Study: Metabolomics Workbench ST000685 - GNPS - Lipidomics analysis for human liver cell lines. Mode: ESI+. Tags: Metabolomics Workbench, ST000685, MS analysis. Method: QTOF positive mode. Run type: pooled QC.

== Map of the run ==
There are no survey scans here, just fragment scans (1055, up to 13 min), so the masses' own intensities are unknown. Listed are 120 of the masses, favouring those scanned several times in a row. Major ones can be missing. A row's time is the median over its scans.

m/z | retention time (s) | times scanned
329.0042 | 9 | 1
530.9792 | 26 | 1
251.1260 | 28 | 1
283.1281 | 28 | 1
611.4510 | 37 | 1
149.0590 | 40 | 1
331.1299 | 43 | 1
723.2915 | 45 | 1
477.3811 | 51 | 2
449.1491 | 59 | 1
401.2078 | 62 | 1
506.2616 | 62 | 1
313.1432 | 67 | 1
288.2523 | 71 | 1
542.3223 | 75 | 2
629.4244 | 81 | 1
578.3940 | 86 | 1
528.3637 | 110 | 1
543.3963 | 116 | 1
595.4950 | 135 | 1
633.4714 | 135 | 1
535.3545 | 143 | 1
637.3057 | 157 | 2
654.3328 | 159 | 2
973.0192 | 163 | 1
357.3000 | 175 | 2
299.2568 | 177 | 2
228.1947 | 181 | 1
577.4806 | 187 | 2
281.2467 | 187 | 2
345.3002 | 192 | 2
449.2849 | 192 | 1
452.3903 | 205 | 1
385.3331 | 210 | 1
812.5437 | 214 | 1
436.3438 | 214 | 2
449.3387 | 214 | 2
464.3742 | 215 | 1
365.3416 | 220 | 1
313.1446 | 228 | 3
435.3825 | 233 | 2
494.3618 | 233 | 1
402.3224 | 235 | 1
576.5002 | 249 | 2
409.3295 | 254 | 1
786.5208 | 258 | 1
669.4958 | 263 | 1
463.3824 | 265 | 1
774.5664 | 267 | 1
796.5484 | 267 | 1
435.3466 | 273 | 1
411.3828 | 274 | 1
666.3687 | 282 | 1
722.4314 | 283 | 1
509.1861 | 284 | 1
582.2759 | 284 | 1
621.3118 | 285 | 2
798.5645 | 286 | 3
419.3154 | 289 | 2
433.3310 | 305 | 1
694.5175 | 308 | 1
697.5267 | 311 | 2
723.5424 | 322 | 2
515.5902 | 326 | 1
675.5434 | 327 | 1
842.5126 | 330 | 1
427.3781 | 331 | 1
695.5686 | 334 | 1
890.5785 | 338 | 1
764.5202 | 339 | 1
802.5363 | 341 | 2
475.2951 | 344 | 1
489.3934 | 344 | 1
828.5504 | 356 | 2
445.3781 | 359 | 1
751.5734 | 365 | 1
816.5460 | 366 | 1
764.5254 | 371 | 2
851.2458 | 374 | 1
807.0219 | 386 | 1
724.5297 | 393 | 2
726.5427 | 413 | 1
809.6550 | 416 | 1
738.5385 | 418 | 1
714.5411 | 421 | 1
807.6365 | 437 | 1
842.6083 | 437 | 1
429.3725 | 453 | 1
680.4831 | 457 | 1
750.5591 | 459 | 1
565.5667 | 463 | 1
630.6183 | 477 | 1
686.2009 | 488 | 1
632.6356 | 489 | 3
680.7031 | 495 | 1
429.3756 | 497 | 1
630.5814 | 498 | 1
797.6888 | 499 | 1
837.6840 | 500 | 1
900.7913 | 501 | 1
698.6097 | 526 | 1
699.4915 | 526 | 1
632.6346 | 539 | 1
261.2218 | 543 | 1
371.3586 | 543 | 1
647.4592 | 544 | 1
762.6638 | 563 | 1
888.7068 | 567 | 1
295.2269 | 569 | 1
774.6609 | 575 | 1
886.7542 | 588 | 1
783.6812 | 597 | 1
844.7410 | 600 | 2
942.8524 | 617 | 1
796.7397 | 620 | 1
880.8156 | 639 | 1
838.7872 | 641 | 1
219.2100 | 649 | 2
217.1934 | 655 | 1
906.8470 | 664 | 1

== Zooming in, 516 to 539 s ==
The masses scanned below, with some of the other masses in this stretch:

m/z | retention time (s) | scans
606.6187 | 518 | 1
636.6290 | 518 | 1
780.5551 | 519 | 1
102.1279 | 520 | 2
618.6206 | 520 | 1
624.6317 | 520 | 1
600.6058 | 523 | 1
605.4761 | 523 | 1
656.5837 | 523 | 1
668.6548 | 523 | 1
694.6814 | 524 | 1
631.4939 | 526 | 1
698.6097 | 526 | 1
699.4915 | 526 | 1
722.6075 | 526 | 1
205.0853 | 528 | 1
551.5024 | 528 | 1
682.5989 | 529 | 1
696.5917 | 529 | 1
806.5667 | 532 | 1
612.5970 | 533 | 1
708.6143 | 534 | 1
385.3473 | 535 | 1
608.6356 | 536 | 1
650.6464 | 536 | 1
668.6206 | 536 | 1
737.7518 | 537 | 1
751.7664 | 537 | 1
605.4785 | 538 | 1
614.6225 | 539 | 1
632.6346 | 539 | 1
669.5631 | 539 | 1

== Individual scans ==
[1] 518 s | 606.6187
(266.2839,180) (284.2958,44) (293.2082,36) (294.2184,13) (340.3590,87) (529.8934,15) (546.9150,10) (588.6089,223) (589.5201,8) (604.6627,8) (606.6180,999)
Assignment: Fragments: 588.6089 C40H78NO+, 266.2839 C18H36N+. The ion is C40H80NO2+.

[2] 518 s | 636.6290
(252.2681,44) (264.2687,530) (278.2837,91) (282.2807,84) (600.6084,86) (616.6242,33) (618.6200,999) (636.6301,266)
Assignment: Assigned ions: 618.6200 C41H80NO2+, 278.2837 C19H36N+, 264.2687 C18H34N+. Lipid: Cer 18:1;O2/23:0 (C41H81NO3, [M+H]+).

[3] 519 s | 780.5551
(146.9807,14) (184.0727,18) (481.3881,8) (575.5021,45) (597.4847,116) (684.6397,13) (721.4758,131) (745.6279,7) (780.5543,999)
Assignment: Precursor loses C3H9N to 721.4758. A weak lead: PC 36:5, C44H78NO8P, [M+H]+. This scan alone may not settle the call.

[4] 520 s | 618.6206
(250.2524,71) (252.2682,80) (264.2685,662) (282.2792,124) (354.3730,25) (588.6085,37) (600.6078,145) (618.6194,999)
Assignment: Elutes with scan 2, and the two masses fit one molecule, C41H81NO3, as [M+H]+ there and [M+H-H2O]+ here. So this ion is probably C41H80NO2+.

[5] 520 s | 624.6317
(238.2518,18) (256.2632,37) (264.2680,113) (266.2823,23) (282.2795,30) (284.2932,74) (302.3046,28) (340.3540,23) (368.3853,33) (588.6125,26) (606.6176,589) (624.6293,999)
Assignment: Assigned ions: 606.6176 C40H80NO2+, 368.3853 C24H50NO+, 284.2932 C18H38NO+, 256.2632 C16H34NO+. C40H81NO3, seen as [M+H]+: Cer 40:0;O2.

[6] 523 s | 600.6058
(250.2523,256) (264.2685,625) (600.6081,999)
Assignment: Appears at about the same time as scan 2, and together they fit one molecule, C41H81NO3, as [M+H]+ there and [M+H-2H2O]+ here. Fragments: 264.2685 C18H34N+, 250.2523 C17H32N+. Probably Cer 41:1;O2, C41H81NO3, as [M+H-2H2O]+.

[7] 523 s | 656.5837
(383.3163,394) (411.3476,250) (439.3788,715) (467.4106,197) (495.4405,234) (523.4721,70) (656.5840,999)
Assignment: Assigned product ions: 523.4721 C33H63O4+, 495.4405 C31H59O4+, 467.4106 C29H55O4+, 439.3788 C27H51O4+, 411.3476 C25H47O4+, 383.3163 C23H43O4+. [M+NH4]+ of TG 36:0, C39H74O6 (rule-based lipid annotation).

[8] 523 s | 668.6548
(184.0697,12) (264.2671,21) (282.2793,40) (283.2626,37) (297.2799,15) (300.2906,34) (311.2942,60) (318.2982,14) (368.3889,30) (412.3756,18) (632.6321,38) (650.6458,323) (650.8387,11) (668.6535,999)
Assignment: Peaks explained: 650.6458 C42H84NO3+, 311.2942 C20H39O2+. Ion C42H86NO4+, likely [M+H]+ of C42H85NO4; structure open. Class: Sphingolipids.

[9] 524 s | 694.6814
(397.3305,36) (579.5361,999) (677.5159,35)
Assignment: Tentative formulas, best first: C43H88N3O3+ 0.34. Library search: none.

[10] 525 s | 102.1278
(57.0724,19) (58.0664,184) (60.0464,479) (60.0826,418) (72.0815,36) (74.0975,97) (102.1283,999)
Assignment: Assigned product ions: 74.0975 C4H12N+, 72.0815 C4H10N+. Tentative composition C6H16N+.

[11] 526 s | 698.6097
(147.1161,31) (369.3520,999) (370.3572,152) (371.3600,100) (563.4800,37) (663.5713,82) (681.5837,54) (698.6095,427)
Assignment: Fragments: 663.5713 C45H75O3+, 369.3520 C27H45+. Ion C45H80NO4+, likely [M+NH4]+ of C45H76O4; structure open. Class: Steroids and steroid derivatives.

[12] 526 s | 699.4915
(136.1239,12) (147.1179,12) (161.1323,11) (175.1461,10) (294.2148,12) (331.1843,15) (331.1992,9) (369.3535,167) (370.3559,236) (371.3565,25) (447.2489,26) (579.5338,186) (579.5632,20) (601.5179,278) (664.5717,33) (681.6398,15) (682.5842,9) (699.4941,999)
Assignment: Fragment formulas: 601.5179 C37H70NaO4+, 579.5338 C35H72NaO4+. Probably PA 34:0, C37H73O8P, as [M+Na]+.

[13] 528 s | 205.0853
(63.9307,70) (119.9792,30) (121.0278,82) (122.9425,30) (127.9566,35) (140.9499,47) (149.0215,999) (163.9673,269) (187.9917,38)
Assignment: Precursor loses C4H8 to 149.0215. Tentative composition C12H13O3+. This scan alone may not settle the call. Some main peaks are unassigned, so the spectrum may be mixed.

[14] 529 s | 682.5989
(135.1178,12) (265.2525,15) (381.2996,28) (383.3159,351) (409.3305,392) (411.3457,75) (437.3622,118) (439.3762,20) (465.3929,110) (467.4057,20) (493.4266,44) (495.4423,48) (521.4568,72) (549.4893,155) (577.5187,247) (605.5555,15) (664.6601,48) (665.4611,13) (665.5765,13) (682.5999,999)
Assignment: Fragment formulas: 409.3305 C25H45O4+, 383.3159 C23H43O4+. [M+NH4]+ of TG 38:1, C41H76O6 (rule-based lipid annotation).

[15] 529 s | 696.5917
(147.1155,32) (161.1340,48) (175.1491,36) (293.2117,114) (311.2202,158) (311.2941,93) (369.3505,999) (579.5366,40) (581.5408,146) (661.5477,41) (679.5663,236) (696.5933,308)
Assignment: Assigned ions: 679.5663 C45H75O4+, 369.3505 C27H45+, 311.2202 C18H31O4+, 293.2117 C18H29O3+. Ion C45H78NO4+, likely [M+NH4]+ of C45H74O4; structure open. Class: Steroids and steroid derivatives.

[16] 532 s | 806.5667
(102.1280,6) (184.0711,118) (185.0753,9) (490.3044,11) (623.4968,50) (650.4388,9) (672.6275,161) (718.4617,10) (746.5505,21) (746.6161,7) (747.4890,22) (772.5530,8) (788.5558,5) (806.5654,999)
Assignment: Precursor loses C3H9N to 747.4890. Tentative composition C46H81NO8P+.

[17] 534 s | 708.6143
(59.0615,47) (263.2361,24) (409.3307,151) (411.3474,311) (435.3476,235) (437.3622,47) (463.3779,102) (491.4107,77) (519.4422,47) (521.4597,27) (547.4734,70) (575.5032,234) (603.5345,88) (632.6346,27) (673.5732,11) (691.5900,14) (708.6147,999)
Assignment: Peaks explained: 575.5032 C37H67O4+, 435.3476 C27H47O4+, 411.3474 C25H47O4+. Lipid: TG 40:2 (C43H78O6, [M+NH4]+).

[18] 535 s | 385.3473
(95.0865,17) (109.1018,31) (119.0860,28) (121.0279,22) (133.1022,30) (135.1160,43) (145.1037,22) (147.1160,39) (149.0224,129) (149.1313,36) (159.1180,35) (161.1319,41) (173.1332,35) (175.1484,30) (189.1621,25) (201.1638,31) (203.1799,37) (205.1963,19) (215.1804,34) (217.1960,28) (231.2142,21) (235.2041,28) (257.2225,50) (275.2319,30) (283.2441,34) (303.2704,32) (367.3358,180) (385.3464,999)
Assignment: The ion is C27H45O+. Class: Steroids and steroid derivatives.
Structure candidates, most likely first:
  15% CC(C)C(=O)CCC(C)C1CCC2C3=C(CCC21C)C1(C)CCCCC1CC3 as [M+H]+
  6% CC(CO)CCCC(C)C1CCC2C3=CC=C4CCCCC4(C)C3CCC21C as [M+H]+
  5% CC(C)CC(=O)CC(C)C1CCC2C3CC=C4CCCCC4(C)C3CCC12C as [M+H]+
  3% 26-hydroxycholesterol, CC(CO)CCCC(C)C1CCC2C3CC=C4CC(O)CCC4(C)C3CCC12C as [M+H-H2O]+
  71% something else

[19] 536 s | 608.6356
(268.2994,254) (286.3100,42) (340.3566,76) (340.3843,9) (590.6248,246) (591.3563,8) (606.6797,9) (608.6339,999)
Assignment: Assigned product ions: 590.6248 C40H80NO+, 340.3566 C22H46NO+, 268.2994 C18H38N+. Ion C40H82NO2+, likely [M+H]+ of C40H81NO2; structure open. Class: Fatty Acyls.

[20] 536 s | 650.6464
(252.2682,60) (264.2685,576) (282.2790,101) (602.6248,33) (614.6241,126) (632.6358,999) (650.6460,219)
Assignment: Assigned product ions: 632.6358 C42H82NO2+, 264.2685 C18H34N+. Cer 18:1;O2/24:0, C42H83NO3, [M+H]+; ceramide by its class-specific fragments. Double-bond positions are not determined.

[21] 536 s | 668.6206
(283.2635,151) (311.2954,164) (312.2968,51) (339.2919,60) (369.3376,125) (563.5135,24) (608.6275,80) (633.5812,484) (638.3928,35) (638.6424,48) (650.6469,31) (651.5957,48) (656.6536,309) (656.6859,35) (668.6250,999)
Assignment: Assigned product ions: 633.5812 C41H77O4+, 311.2954 C20H39O2+. DG 18:1_20:0, C41H78O5, [M+NH4]+; diacylglycerol by its class-specific fragments. Double-bond positions are not determined.

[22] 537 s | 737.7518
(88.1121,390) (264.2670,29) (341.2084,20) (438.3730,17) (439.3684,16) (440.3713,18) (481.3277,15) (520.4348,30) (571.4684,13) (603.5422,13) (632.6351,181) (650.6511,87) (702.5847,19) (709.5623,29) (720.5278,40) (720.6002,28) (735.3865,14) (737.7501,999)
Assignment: Small ions: 88.1121 C5H14N+. Tentative formulas, best first: C47H97N2O3+ 0.24. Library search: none.

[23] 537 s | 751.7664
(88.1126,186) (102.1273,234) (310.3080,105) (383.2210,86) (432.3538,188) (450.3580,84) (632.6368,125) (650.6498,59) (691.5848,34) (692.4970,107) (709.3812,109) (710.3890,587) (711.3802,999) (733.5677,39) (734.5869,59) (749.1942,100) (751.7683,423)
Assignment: Small ions: 102.1273 C6H16N+, 88.1126 C5H14N+. Formula: undetermined. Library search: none.

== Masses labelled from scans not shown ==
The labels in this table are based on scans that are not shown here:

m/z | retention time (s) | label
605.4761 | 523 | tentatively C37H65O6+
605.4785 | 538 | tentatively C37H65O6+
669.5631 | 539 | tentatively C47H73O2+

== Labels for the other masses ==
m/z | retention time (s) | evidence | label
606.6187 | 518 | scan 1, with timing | probably [M+H-H2O]+ of the molecule that gives 624.6317 (putatively Cer 40:0;O2)
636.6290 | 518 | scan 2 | Cer 18:1;O2/23:0, C41H81NO3 [M+H]+
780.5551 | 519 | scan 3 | tentatively PC 36:5, C44H78NO8P [M+H]+
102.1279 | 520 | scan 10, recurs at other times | tentatively C6H16N+ (perhaps background, or a peak's tail)
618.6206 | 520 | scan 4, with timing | probably [M+H-H2O]+ of the molecule that gives 636.6290 (Cer 18:1;O2/23:0)
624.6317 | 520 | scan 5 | putatively Cer 40:0;O2, C40H81NO3 [M+H]+
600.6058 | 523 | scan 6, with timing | probably [M+H-2H2O]+ of the molecule that gives 636.6290 (Cer 18:1;O2/23:0)
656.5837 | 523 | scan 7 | TG 36:0, C39H74O6 [M+NH4]+
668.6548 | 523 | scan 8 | probably C42H85NO4 [M+H]+
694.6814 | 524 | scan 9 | unlabelled
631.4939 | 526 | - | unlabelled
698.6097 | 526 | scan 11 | probably C45H76O4 [M+NH4]+
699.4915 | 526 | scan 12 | likely PA 34:0, C37H73O8P [M+Na]+
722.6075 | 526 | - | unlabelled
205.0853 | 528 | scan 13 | tentatively C12H13O3+ (the spectrum may be mixed)
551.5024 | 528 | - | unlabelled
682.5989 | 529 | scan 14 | TG 38:1, C41H76O6 [M+NH4]+
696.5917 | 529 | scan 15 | probably C45H74O4 [M+NH4]+
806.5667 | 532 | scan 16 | tentatively C46H81NO8P+
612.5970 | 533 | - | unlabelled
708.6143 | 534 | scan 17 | TG 40:2, C43H78O6 [M+NH4]+
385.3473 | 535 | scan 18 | C27H45O+
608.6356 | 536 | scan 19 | probably C40H81NO2 [M+H]+
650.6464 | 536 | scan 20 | Cer 18:1;O2/24:0, C42H83NO3 [M+H]+
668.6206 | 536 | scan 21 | DG 18:1_20:0, C41H78O5 [M+NH4]+
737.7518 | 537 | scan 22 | unlabelled
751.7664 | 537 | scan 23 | unlabelled
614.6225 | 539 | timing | probably [M+H-2H2O]+ of the molecule that gives 650.6464 (Cer 18:1;O2/24:0)
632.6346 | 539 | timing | probably [M+H-H2O]+ of the molecule that gives 650.6464 (Cer 18:1;O2/24:0)

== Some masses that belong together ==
- At 518 s, 3 masses probably come from one molecule, Cer 18:1;O2/23:0 (C41H81NO3): 636.6290 [M+H]+, 618.6206 [M+H-H2O]+ and 600.6058 [M+H-2H2O]+.
- At 520 s, 2 masses probably come from one molecule, putatively Cer 40:0;O2 (C40H81NO3): 624.6317 [M+H]+ and 606.6187 [M+H-H2O]+.
- At 536 s, 3 masses probably come from one molecule, Cer 18:1;O2/24:0 (C42H83NO3): 650.6464 [M+H]+, 632.6346 [M+H-H2O]+ and 614.6225 [M+H-2H2O]+.